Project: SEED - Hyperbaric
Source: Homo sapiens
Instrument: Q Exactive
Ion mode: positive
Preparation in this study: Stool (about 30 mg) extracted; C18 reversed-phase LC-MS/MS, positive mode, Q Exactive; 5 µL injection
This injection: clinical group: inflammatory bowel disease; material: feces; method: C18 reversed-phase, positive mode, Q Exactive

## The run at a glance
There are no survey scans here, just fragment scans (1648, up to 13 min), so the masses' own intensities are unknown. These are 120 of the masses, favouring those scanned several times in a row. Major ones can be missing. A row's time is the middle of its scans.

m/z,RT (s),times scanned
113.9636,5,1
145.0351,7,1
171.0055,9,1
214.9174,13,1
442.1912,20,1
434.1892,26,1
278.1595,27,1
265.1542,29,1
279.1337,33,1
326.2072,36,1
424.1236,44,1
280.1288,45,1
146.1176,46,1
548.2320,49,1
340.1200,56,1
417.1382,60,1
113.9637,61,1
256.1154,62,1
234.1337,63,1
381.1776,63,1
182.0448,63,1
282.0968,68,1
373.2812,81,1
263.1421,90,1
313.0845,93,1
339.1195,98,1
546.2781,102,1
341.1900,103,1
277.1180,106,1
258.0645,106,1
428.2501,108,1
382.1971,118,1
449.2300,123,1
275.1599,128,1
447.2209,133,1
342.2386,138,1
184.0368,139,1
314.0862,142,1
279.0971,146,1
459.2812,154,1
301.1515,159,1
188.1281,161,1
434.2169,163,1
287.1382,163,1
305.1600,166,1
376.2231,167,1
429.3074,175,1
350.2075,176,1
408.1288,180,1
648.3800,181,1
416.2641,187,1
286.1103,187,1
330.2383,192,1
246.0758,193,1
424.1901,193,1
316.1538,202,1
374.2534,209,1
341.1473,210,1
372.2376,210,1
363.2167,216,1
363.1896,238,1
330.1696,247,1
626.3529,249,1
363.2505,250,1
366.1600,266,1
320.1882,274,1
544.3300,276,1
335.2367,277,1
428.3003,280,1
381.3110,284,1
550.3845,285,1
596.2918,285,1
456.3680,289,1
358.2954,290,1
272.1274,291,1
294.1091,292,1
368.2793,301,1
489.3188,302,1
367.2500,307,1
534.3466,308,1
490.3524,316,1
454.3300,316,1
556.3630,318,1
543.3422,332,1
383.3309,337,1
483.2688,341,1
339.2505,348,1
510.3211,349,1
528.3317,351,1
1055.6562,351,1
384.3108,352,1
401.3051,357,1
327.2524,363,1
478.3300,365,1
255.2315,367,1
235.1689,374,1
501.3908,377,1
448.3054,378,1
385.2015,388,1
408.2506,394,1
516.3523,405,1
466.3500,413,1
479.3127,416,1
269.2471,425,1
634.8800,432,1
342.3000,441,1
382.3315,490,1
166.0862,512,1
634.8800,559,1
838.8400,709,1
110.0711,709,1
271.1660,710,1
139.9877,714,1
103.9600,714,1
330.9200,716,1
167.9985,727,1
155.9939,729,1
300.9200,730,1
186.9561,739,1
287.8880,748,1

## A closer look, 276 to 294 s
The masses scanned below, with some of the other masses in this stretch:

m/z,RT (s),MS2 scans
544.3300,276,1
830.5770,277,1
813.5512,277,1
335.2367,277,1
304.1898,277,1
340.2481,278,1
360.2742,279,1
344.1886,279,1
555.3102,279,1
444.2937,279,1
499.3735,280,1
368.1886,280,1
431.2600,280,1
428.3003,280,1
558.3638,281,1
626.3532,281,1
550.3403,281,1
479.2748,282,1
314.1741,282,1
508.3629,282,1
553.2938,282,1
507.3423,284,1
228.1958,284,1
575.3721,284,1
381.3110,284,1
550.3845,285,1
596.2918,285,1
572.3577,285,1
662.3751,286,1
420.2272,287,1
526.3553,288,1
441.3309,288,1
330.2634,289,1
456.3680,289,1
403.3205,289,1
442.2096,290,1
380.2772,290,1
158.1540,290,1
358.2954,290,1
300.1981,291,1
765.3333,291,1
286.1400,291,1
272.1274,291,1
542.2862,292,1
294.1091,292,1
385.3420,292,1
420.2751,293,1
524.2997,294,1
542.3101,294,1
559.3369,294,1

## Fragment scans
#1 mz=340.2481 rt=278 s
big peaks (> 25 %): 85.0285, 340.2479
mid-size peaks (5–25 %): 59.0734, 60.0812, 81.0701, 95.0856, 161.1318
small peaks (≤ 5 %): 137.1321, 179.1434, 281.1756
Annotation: Lipid: CAR 12:2 (C19H33NO4, [M+H]+). Double-bond position and branching are not determined.
Assigned peaks: 340.2479 C19H34NO4+ precursor; 161.1318 C12H17+ loss of C7H17NO4; 95.0856 C7H11+; 85.0285 C4H5O2+; 81.0701 C6H9+; 60.0812 C3H10N+

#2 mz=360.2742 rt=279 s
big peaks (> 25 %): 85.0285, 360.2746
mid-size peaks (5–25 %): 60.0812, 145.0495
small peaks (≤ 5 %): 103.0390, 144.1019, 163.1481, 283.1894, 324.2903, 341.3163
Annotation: CAR 12:0;O, C19H37NO5, [M+H]+; acylcarnitine by its class-specific fragments.
Assigned peaks: 360.2746 C19H38NO5+ precursor; 145.0495 C6H9O4+; 85.0285 C4H5O2+; 60.0812 C3H10N+

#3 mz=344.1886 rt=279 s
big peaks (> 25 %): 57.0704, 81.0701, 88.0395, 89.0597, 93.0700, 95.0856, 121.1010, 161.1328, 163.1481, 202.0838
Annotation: C17H30NO4S+; most likely C17H29NO4S as [M+H]+. No structure assigned. Estimated probability 0.70.
Assigned peaks: 163.1481 C12H19+ loss of C5H11NO4S; 161.1328 C12H17+ loss of C5H13NO4S; 121.1010 C9H13+; 95.0856 C7H11+; 93.0700 C7H9+; 88.0395 C3H6NO2+; 81.0701 C6H9+; 57.0704 C4H9+

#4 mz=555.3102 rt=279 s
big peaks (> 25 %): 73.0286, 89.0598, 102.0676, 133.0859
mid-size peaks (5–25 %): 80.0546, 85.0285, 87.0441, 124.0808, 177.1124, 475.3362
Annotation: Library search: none. No confident formula. Small ions: 133.0859 C6H13O3+, 89.0598 C4H9O2+, 87.0441 C4H7O2+, 85.0285 C4H5O2+, 73.0286 C3H5O2+.

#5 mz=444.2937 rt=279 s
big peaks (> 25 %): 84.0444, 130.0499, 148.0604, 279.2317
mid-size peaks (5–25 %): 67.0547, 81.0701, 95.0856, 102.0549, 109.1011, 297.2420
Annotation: [M+H]+ of C23H41NO7; a weak lead is 2-(17-carboxyheptadecanoylamino)pentanedioic acid, O=C(O)CCCCCCCCCCCCCCCCC(=O)NC(CCC(=O)O)C(=O)O or something close to it. Estimated probability 0.52.
Chance of each structure for C23H41NO7 [M+H]+: 2-(17-carboxyheptadecanoylamino)pentanedioic acid, O=C(O)CCCCCCCCCCCCCCCCC(=O)NC(CCC(=O)O)C(=O)O (0.17); O=C(O)CCC(NC(=O)CCCCCCCC1OC1CCCCCCCCO)C(=O)O (in silico) (0.05); CCCCCCC(O)CC1OC1CCCCCCCC(=O)NC(CCC(=O)O)C(=O)O (in silico) (0.04); not listed (0.74)
Assigned peaks: 297.2420 C18H33O3+ loss of C5H9NO4; 279.2317 C18H31O2+ loss of C5H11NO5; 148.0604 C5H10NO4+; 130.0499 C5H8NO3+; 109.1011 C8H13+; 102.0549 C4H8NO2+; 95.0856 C7H11+; 84.0444 C4H6NO+; 81.0701 C6H9+; 67.0547 C5H7+

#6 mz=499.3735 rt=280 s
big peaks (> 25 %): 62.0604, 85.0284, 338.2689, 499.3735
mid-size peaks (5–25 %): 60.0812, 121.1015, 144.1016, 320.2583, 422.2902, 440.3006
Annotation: C27H51N2O6+; most likely C27H50N2O6 as [M+H]+. No structure assigned. Estimated probability 0.91.
Assigned peaks: 499.3735 C27H51N2O6+ precursor; 440.3006 C24H42NO6+ loss of C3H9N; 422.2902 C24H40NO5+; 338.2689 C20H36NO3+ loss of C7H15NO3; 320.2583 C20H34NO2+ loss of C7H17NO4; 144.1016 C7H14NO2+; 121.1015 C9H13+; 85.0284 C4H5O2+; 62.0604 C2H8NO+; 60.0812 C3H10N+

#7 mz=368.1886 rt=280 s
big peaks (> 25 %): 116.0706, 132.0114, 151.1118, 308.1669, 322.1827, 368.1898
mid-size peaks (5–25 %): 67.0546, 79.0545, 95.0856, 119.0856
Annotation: C19H30NO4S+; most likely C19H29NO4S as [M+H]+. No structure assigned. Estimated probability 0.76.
Assigned peaks: 368.1898 C19H30NO4S+ precursor; 322.1827 C18H28NO2S+ loss of CH2O2; 308.1669 C17H26NO2S+ loss of C2H4O2; 151.1118 C10H15O+; 132.0114 C4H6NO2S+; 119.0856 C9H11+; 116.0706 C5H10NO2+; 95.0856 C7H11+; 79.0545 C6H7+; 67.0546 C5H7+

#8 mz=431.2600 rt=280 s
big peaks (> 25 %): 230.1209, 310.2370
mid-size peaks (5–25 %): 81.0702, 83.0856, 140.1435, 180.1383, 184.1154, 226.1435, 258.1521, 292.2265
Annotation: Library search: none. No confident formula. Small ions: 140.1435 C9H18N+, 83.0856 C6H11+, 81.0702 C6H9+.

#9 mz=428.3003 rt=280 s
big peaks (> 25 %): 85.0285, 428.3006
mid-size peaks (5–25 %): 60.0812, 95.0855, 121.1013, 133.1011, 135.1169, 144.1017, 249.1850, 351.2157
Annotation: Lipid: CAR 16:2;O2 (C23H41NO6, [M+H]+).
Assigned peaks: 428.3006 C23H42NO6+ precursor; 351.2157 C20H31O5+; 249.1850 C16H25O2+ loss of C7H17NO4; 144.1017 C7H14NO2+; 135.1169 C10H15+; 133.1011 C10H13+; 121.1013 C9H13+; 95.0855 C7H11+; 85.0285 C4H5O2+; 60.0812 C3H10N+

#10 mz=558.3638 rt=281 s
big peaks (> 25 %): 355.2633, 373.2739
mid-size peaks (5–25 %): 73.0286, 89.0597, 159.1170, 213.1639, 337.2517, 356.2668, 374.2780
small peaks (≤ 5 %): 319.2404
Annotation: Ion formula probably C29H52NO9+. Some main peaks are unassigned, so the spectrum may be mixed.

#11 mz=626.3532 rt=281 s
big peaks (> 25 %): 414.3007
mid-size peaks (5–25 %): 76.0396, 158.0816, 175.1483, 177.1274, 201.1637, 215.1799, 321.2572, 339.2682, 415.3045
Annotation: C32H52NO11+; most likely C32H51NO11 as [M+H]+. No structure assigned. Estimated probability 0.94.
Chance of each structure for C32H51NO11 [M+H]+: Glycochenodeoxycholic acid 3-glucuronide, CC(CCC(=O)NCC(=O)O)C1CCC2C3C(O)CC4CC(OC5OC(C(=O)O)C(O)C(O)C5O)CCC4(C)C3CCC12C (0.17); CC(CCC(=O)NCC(=O)O)C1CCC2C3CCC4CC(OC5OC(C(=O)O)C(O)C(O)C5O)CCC4(C)C3CC(O)C12C (in silico) (0.12); not listed (0.71)
Assigned peaks: 414.3007 C26H40NO3+; 339.2682 C24H35O+; 321.2572 C24H33+; 215.1799 C16H23+; 201.1637 C15H21+; 177.1274 C12H17O+; 175.1483 C13H19+; 158.0816 C7H12NO3+; 76.0396 C2H6NO2+

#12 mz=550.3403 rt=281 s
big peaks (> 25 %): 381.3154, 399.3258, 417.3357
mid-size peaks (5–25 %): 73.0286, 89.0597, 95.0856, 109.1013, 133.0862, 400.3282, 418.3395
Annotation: C27H52NO8S+; most likely C27H48O8S as [M+NH4]+. No structure assigned.

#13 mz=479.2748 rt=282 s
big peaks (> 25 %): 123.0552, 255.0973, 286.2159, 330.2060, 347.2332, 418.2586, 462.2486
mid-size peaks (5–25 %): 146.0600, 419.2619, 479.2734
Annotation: Composition C25H39N2O7+; not identified further. Estimated probability 0.92.
Assigned peaks: 479.2734 C25H39N2O7+ precursor; 462.2486 C25H36NO7+ loss of NH3; 418.2586 C24H36NO5+ loss of CH3NO2; 347.2332 C20H31N2O3+ loss of C5H8O4; 330.2060 C20H28NO3+ loss of C5H11NO4; 286.2159 C19H28NO+ loss of C6H11NO6; 255.0973 C11H15N2O5+; 146.0600 C9H8NO+; 123.0552 C6H7N2O+

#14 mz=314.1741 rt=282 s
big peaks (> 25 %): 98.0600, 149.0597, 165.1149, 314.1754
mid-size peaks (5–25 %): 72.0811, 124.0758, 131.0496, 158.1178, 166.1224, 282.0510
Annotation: Ion formula probably C19H24NO3+. Estimated probability 0.81.
Assigned peaks: 314.1754 C19H24NO3+ precursor; 166.1224 C10H16NO+ loss of C9H8O2; 165.1149 C10H15NO+•; 158.1178 C8H16NO2+ loss of C11H8O; 149.0597 C9H9O2+ loss of C10H15NO; 131.0496 C9H7O+ loss of C10H17NO2; 124.0758 C7H10NO+ loss of C12H14O2; 98.0600 C5H8NO+; 72.0811 C4H10N+

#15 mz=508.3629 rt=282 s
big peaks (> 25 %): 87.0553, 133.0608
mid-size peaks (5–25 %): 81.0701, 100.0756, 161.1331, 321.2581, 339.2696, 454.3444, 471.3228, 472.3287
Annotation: Composition C29H50NO6+; not identified further. This scan alone may not settle the call. Some main peaks are unassigned, so the spectrum may be mixed.

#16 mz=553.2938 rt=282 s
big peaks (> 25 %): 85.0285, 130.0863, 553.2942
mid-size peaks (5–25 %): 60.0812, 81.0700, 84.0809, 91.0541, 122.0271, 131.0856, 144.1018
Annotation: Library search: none. Ranked ion formulas (unconfirmed): C28H45N2O7S+ 0.56. Under C28H45N2O7S+: peaks explained: 144.1018 C7H14NO2+, 131.0856 C10H11+, 130.0863 C6H12NO2+, 122.0271 C3H8NO2S+, 91.0541 C7H7+, 85.0285 C4H5O2+, 84.0809 C5H10N+, 81.0700 C6H9+, 60.0812 C3H10N+.

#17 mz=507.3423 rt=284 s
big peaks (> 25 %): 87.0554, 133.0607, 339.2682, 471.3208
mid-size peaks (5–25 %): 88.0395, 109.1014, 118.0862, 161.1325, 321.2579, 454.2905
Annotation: Putatively Asn-UDCA (C28H46N2O6, [M+H]+): CC(CCC(=O)NC(CC(N)=O)C(=O)O)C1CCC2C3C(O)CC4CC(O)CCC4(C)C3CCC12C The isomer Asn-HDCA (CC(CCC(=O)NC(CC(N)=O)C(=O)O)C1CCC2C3CC(O)C4CC(O)CCC4(C)C3CCC12C) fits about as well.
Assigned peaks: 471.3208 C28H43N2O4+ loss of 2 H2O; 339.2682 C24H35O+ loss of C4H12N2O5; 161.1325 C12H17+; 133.0607 C4H9N2O3+; 109.1014 C8H13+; 88.0395 C3H6NO2+; 87.0554 C3H7N2O+

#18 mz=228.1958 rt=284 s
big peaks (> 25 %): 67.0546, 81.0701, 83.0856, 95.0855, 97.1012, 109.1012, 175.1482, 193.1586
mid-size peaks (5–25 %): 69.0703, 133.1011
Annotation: Composition C13H26NO2+; not identified further. Estimated probability 1.00.
Assigned peaks: 193.1586 C13H21O+ loss of H2O + NH3; 175.1482 C13H19+ loss of 2 H2O + NH3; 133.1011 C10H13+; 109.1012 C8H13+ loss of C5H13NO2; 97.1012 C7H13+ loss of C6H13NO2; 95.0855 C7H11+ loss of C6H15NO2; 83.0856 C6H11+ loss of C7H15NO2; 81.0701 C6H9+ loss of C7H17NO2; 69.0703 C5H9+ loss of C8H17NO2; 67.0546 C5H7+ loss of C8H19NO2

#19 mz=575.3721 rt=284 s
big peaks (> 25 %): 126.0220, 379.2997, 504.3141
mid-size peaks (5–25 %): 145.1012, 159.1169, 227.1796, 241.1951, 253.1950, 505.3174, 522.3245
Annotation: [M+NH4]+ of C29H51NO7S; a weak lead is CC(CCCC(C)C1CCC2C3C(O)CC4CC(O)CCC4(C)C3CC(O)C12C)C(=O)NCCS(=O)(=O)O or something close to it. Estimated probability 0.52.
Chance of each structure for C29H51NO7S [M+NH4]+: CC(CCCC(C)C1CCC2C3C(O)CC4CC(O)CCC4(C)C3CC(O)C12C)C(=O)NCCS(=O)(=O)O (0.27); CC(CCCC(C)C1CCC2C3C(O)CC4CC(O)CC(O)C4(C)C3CCC12C)C(=O)NCCS(=O)(=O)O (0.03); not listed (0.70)
Assigned peaks: 522.3245 C29H48NO5S+ loss of 2 H2O + NH3; 504.3141 C29H46NO4S+; 253.1950 C19H25+; 241.1951 C18H25+; 227.1796 C17H23+; 159.1169 C12H15+; 145.1012 C11H13+; 126.0220 C2H8NO3S+

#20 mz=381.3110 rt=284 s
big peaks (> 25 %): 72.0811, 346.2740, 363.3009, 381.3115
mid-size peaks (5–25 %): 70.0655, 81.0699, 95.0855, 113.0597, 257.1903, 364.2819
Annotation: Composition C22H41N2O3+; not identified further. Estimated probability 0.99.
Assigned peaks: 381.3115 C22H41N2O3+ precursor; 363.3009 C22H39N2O2+ loss of H2O; 346.2740 C22H36NO2+ loss of H2O + NH3; 113.0597 C6H9O2+; 95.0855 C7H11+; 81.0699 C6H9+; 72.0811 C4H10N+; 70.0655 C4H8N+

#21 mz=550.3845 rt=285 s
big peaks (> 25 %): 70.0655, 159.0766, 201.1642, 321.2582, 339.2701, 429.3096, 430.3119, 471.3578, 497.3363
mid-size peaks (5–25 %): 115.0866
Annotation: Tentative: Citrulline-UDCA (C30H51N3O6, [M+H]+), CC(CCC(=O)NC(CCCNC(N)=O)C(=O)O)C1CCC2C3C(O)CC4CC(O)CCC4(C)C3CCC12C, or a close isomer. Ambiguous: Citrulline-HDCA (CC(CCC(=O)NC(CCCNC(N)=O)C(=O)O)C1CCC2C3CC(O)C4CC(O)CCC4(C)C3CCC12C) fits too.
Assigned peaks: 497.3363 C30H45N2O4+ loss of 2 H2O + NH3; 471.3578 C29H47N2O3+ loss of CH5NO3; 201.1642 C15H21+; 159.0766 C6H11N2O3+; 115.0866 C5H11N2O+

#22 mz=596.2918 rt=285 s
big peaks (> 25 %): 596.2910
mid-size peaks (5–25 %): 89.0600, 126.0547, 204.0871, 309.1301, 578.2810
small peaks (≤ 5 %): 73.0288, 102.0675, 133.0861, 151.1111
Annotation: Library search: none. No confident formula. Mass differences fit H2O to 578.2810. Small ions: 133.0861 C6H13O3+, 126.0547 C6H8NO2+, 89.0600 C4H9O2+, 73.0288 C3H5O2+.

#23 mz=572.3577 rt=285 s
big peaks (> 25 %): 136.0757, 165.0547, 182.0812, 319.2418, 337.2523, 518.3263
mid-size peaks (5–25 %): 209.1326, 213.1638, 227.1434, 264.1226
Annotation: Neutral formula C33H49NO7 ([M+H]+); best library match Tyr-CA, SMILES CC(CCC(=O)NC(Cc1ccc(O)cc1)C(=O)O)C1CCC2C3C(O)CC4CC(O)CCC4(C)C3CC(O)C12C.
Assigned peaks: 518.3263 C33H44NO4+ loss of 3 H2O; 337.2523 C24H33O+; 319.2418 C24H31+; 264.1226 C14H18NO4+ (piece *C(C)CCC(=O)NC(Cc1ccc(O)cc1)C(=O)O); 227.1434 C16H19O+; 213.1638 C16H21+; 209.1326 C16H17+; 182.0812 C9H12NO3+ (piece *NC(Cc1ccc(O)cc1)C(=O)O); 165.0547 C9H9O3+ (piece *C(Cc1ccc(O)cc1)C(=O)O); 136.0757 C8H10NO+ tyrosine immonium

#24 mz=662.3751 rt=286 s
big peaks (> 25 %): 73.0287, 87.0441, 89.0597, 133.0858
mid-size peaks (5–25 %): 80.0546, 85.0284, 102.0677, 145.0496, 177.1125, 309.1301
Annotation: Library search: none. No confident formula. Small ions: 145.0496 C6H9O4+, 133.0858 C6H13O3+, 89.0597 C4H9O2+, 87.0441 C4H7O2+, 85.0284 C4H5O2+, 73.0287 C3H5O2+.

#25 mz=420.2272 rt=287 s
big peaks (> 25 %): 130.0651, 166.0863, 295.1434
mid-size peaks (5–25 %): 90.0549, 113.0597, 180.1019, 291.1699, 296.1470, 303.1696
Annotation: Ion formula probably C25H30N3O3+. Estimated probability 0.61.
Assigned peaks: 303.1696 C17H23N2O3+ loss of C8H7N; 295.1434 C18H19N2O2+ loss of C7H11NO; 291.1699 C16H23N2O3+ loss of C9H7N; 180.1019 C10H14NO2+; 166.0863 C9H12NO2+; 130.0651 C9H8N+; 113.0597 C6H9O2+; 90.0549 C3H8NO2+

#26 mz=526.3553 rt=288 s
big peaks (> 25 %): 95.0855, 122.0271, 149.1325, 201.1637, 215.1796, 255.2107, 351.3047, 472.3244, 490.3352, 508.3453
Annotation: Composition C29H52NO5S+; not identified further. Estimated probability 1.00.
Assigned peaks: 508.3453 C29H50NO4S+ loss of H2O; 490.3352 C29H48NO3S+ loss of 2 H2O; 472.3244 C29H46NO2S+ loss of 3 H2O; 351.3047 C26H39+; 255.2107 C19H27+; 215.1796 C16H23+; 201.1637 C15H21+; 149.1325 C11H17+; 122.0271 C3H8NO2S+; 95.0855 C7H11+

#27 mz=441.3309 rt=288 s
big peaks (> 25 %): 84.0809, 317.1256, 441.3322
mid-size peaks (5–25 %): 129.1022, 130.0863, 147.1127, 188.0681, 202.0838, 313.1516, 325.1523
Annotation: C24H45N2O5+; most likely C24H44N2O5 as [M+H]+. No structure assigned. Estimated probability 0.92.
Assigned peaks: 441.3322 C24H45N2O5+ precursor; 147.1127 C6H15N2O2+; 130.0863 C6H12NO2+; 129.1022 C6H13N2O+; 84.0809 C5H10N+

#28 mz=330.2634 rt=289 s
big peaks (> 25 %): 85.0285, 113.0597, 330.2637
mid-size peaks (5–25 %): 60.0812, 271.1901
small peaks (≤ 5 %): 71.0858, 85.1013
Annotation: CAR 11:0, C18H35NO4, [M+H]+; acylcarnitine by its class-specific fragments.
Assigned peaks: 330.2637 C18H36NO4+ precursor; 271.1901 C15H27O4+ loss of C3H9N; 113.0597 C6H9O2+; 85.1013 C6H13+; 85.0285 C4H5O2+; 71.0858 C5H11+; 60.0812 C3H10N+

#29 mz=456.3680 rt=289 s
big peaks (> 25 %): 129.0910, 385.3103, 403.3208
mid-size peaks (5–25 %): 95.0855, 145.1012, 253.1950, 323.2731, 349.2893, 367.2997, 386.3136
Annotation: [M+NH4]+ of C26H46O5; a weak lead is CC(O)C(O)CCC(C)C1CCC2C3C(O)CC4CC(O)CCC4(C)C3CC(O)C12C or something close to it. Estimated probability 0.52. Likely class: Steroids and steroid derivatives.
Chance of each structure for C26H46O5 [M+NH4]+: CC(O)C(O)CCC(C)C1CCC2C3C(O)CC4CC(O)CCC4(C)C3CC(O)C12C (0.22); CC(CCC(O)CCO)C1CCC2C3C(O)CC4CC(O)CCC4(C)C3CC(O)C12C (0.13); not listed (0.65)
Assigned peaks: 403.3208 C26H43O3+ loss of 2 H2O + NH3; 385.3103 C26H41O2+; 367.2997 C26H39O+; 323.2731 C24H35+; 145.1012 C11H13+; 129.0910 C7H13O2+; 95.0855 C7H11+

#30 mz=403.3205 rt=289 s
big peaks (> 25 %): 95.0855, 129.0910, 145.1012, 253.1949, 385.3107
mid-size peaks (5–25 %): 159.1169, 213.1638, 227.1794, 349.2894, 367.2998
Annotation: Comes out with scan 29, and the two masses fit one molecule, C26H46O5, as [M+NH4]+ there and [M+H-2H2O]+ here. So this ion is probably C26H43O3+.
Assigned peaks: 385.3107 C26H41O2+ loss of H2O; 367.2998 C26H39O+ loss of 2 H2O; 349.2894 C26H37+ loss of 3 H2O; 227.1794 C17H23+ loss of C9H20O3; 213.1638 C16H21+ loss of C10H22O3; 159.1169 C12H15+; 145.1012 C11H13+; 129.0910 C7H13O2+; 95.0855 C7H11+

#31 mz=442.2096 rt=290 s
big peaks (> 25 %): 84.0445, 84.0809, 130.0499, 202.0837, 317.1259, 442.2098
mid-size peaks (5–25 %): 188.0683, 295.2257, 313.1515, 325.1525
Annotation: C25H29N3NaO3+; most likely C25H29N3O3 as [M+Na]+. No structure assigned. Estimated probability 0.75.
Assigned peaks: 442.2098 C25H29N3NaO3+ precursor; 325.1525 C17H22N2NaO3+ loss of C8H7N; 317.1259 C18H18N2NaO2+ loss of C7H11NO; 313.1515 C16H22N2NaO3+ loss of C9H7N; 202.0837 C10H13NNaO2+; 188.0683 C9H11NNaO2+; 130.0499 C5H8NO3+; 84.0809 C5H10N+; 84.0445 C4H6NO+

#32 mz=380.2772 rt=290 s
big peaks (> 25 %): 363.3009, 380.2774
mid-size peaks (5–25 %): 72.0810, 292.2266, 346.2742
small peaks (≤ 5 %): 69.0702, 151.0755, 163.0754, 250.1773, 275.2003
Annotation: Composition C20H39NNaO4+; not identified further. Another ion of the same compound would help confirm this.

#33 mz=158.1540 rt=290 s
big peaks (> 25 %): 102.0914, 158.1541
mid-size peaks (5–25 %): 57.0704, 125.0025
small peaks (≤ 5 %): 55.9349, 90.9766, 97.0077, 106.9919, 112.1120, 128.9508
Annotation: Composition C9H20NO+; not identified further. Estimated probability 1.00.
Assigned peaks: 158.1541 C9H20NO+ precursor; 112.1120 C7H14N+ loss of C2H6O; 102.0914 C5H12NO+ loss of C4H8; 57.0704 C4H9+ loss of C5H11NO

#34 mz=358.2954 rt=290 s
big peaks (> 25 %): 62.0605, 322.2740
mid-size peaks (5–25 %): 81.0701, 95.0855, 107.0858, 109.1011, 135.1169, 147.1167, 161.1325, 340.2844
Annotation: Composition C20H40NO4+; not identified further. Estimated probability 0.99.
Assigned peaks: 340.2844 C20H38NO3+ loss of H2O; 322.2740 C20H36NO2+ loss of 2 H2O; 161.1325 C12H17+; 147.1167 C11H15+; 135.1169 C10H15+; 109.1011 C8H13+; 107.0858 C8H11+; 95.0855 C7H11+; 81.0701 C6H9+; 62.0605 C2H8NO+

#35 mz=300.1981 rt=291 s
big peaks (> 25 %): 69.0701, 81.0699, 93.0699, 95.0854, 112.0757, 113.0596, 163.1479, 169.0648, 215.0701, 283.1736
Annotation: Ion formula probably C16H30NO2S+. Estimated probability 0.78.
Assigned peaks: 283.1736 C16H27O2S+ loss of NH3; 163.1479 C12H19+ loss of C4H11NO2S; 113.0596 C6H9O2+ loss of C10H21NS; 112.0757 C6H10NO+ loss of C10H20OS; 95.0854 C7H11+; 93.0699 C7H9+; 81.0699 C6H9+; 69.0701 C5H9+

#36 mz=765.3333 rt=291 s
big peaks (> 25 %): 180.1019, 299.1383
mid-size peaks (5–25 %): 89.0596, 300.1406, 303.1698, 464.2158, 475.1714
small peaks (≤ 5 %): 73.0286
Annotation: C39H49N4O12+; most likely C39H48N4O12 as [M+H]+. No structure assigned. Estimated probability 0.73.
Assigned peaks: 475.1714 C23H27N2O9+; 303.1698 C17H23N2O3+; 299.1383 C17H19N2O3+; 180.1019 C10H14NO2+; 89.0596 C4H9O2+; 73.0286 C3H5O2+

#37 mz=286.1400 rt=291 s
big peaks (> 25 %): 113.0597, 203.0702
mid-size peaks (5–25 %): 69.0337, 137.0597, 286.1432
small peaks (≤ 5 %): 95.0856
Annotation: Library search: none. Ranked ion formulas (unconfirmed): C12H20N3O5+ 0.28. Small ions: 113.0597 C6H9O2+, 69.0337 C4H5O+.

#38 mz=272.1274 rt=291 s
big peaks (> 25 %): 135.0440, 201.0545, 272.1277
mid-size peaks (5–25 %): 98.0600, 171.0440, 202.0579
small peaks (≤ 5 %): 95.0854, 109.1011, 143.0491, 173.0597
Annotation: Tentative: Piperyline (C16H17NO3, [M+H]+), c1(C=CC=CC(=O)N2CCCC2)ccc2c(c1)OCO2, or a close isomer.
Assigned peaks: 272.1277 C16H18NO3+ precursor; 201.0545 C12H9O3+ loss of C4H9N; 173.0597 C11H9O2+ loss of C5H9NO; 171.0440 C11H7O2+ loss of C5H11NO; 143.0491 C10H7O+ loss of C6H11NO2; 135.0440 C8H7O2+ loss of C8H11NO; 98.0600 C5H8NO+ loss of C11H10O2

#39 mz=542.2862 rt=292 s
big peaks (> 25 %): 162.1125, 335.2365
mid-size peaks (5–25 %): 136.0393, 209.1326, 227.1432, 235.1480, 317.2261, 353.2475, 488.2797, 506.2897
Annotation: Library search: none. Ranked ion formulas (unconfirmed): C29H40N3O7+ 0.13. Small ions: 162.1125 C7H16NO3+.

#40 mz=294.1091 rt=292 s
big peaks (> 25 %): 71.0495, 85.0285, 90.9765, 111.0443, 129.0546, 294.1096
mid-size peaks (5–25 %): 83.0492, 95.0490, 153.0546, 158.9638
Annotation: Elutes with scan 38, and the two masses fit one molecule, C16H17NO3, as [M+H]+ there and [M+Na]+ here. [M+Na]+ of C16H17NO3, probably Piperyline, O=C(C=CC=Cc1ccc2c(c1)OCO2)N1CCCC1. Another ion of the same compound would help confirm this. Estimated probability 0.85.
Assigned peaks: 294.1096 C16H17NNaO3+ precursor; 153.0546 C8H9O3+ loss of C8H8NNa; 129.0546 C6H9O3+ loss of C10H8NNa; 111.0443 C6H7O2+ loss of C10H10NNaO; 95.0490 C6H7O+ loss of C10H10NNaO2; 85.0285 C4H5O2+; 83.0492 C5H7O+; 71.0495 C4H7O+

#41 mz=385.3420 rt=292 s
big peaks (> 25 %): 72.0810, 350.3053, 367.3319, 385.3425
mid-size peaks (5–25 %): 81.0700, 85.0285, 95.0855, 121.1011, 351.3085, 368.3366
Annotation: C22H45N2O3+; most likely C22H44N2O3 as [M+H]+. No structure assigned. Estimated probability 0.98.
Assigned peaks: 385.3425 C22H45N2O3+ precursor; 367.3319 C22H43N2O2+ loss of H2O; 350.3053 C22H40NO2+ loss of H2O + NH3; 121.1011 C9H13+; 95.0855 C7H11+; 85.0285 C4H5O2+; 81.0700 C6H9+; 72.0810 C4H10N+

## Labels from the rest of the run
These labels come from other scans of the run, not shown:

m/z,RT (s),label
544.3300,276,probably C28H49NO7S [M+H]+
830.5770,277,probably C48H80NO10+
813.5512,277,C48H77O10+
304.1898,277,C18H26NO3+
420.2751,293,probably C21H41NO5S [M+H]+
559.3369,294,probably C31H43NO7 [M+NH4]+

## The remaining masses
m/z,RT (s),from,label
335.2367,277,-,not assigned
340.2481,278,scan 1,"CAR 12:2, C19H33NO4 [M+H]+"
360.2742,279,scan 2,"CAR 12:0;O, C19H37NO5 [M+H]+"
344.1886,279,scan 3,probably C17H29NO4S [M+H]+
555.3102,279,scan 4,not assigned
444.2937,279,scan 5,"tentatively 2-(17-carboxyheptadecanoylamino)pentanedioic acid or an isomer, C23H41NO7 [M+H]+"
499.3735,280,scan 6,probably C27H50N2O6 [M+H]+
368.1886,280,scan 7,probably C19H29NO4S [M+H]+
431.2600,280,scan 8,not assigned
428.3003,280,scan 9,"CAR 16:2;O2, C23H41NO6 [M+H]+"
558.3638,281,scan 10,tentatively C29H52NO9+ (the spectrum may be mixed)
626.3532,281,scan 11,probably C32H51NO11 [M+H]+
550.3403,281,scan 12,probably C27H48O8S [M+NH4]+
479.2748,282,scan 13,C25H39N2O7+
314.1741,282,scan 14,tentatively C19H24NO3+
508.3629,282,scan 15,probably C29H50NO6+ (the spectrum may be mixed)
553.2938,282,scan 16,not assigned
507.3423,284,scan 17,"putatively Asn-UDCA or an isomer, C28H46N2O6 [M+H]+"
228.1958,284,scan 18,C13H26NO2+
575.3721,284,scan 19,"tentatively CC(CCCC(C)C1CCC2C3C(O)CC4CC(O)CCC4(C)C3CC(O)C12C)C(=O)NCCS(=O)(=O)O or an isomer, C29H51NO7S [M+NH4]+"
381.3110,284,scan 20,C22H41N2O3+
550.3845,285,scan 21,"tentatively Citrulline-UDCA or an isomer, C30H51N3O6 [M+H]+"
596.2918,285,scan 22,not assigned
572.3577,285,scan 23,"putatively Tyr-CA, C33H49NO7 [M+H]+"
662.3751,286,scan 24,not assigned
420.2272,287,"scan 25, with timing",probably [M+H]+ of the molecule that gives 442.2096 (C25H29N3O3)
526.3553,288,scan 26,C29H52NO5S+
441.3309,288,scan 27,probably C24H44N2O5 [M+H]+
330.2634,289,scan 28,"CAR 11:0, C18H35NO4 [M+H]+"
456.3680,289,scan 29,"tentatively CC(O)C(O)CCC(C)C1CCC2C3C(O)CC4CC(O)CCC4(C)C3CC(O)C12C or an isomer, C26H46O5 [M+NH4]+"
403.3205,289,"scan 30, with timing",probably [M+H-2H2O]+ of the molecule that gives 456.3680 (C26H46O5)
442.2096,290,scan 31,probably C25H29N3O3 [M+Na]+
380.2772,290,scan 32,probably C20H39NNaO4+
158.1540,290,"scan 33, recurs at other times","C9H20NO+ (perhaps background, or a peak's tail)"
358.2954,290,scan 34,C20H40NO4+
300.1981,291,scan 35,tentatively C16H30NO2S+
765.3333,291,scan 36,probably C39H48N4O12 [M+H]+
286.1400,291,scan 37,not assigned
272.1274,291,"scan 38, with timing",probably [M+H]+ of the molecule that gives 294.1091 (likely Piperyline)
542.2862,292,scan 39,not assigned
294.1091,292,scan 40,"likely Piperyline, C16H17NO3 [M+Na]+"
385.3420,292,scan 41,probably C22H44N2O3 [M+H]+
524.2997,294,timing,probably [M+H-H2O]+ of the molecule that gives 559.3369 (C31H43NO7)
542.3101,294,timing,probably [M+H]+ of the molecule that gives 559.3369 (C31H43NO7)

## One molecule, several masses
- At 289 s, 2 masses probably come from one molecule, tentatively CC(O)C(O)CCC(C)C1CCC2C3C(O)CC4CC(O)CCC4(C)C3CC(O)C12C or an isomer (C26H46O5): 456.3680 [M+NH4]+ and 403.3205 [M+H-2H2O]+.
- At 290 s, 2 masses probably come from one molecule, C25H29N3O3: 442.2096 [M+Na]+ and 420.2272 [M+H]+.
- At 292 s, 2 masses probably come from one molecule, likely Piperyline (C16H17NO3): 294.1091 [M+Na]+ and 272.1274 [M+H]+.
- At 294 s, 3 masses probably come from one molecule, C31H43NO7: 559.3369 [M+NH4]+, 542.3101 [M+H]+ and 524.2997 [M+H-H2O]+.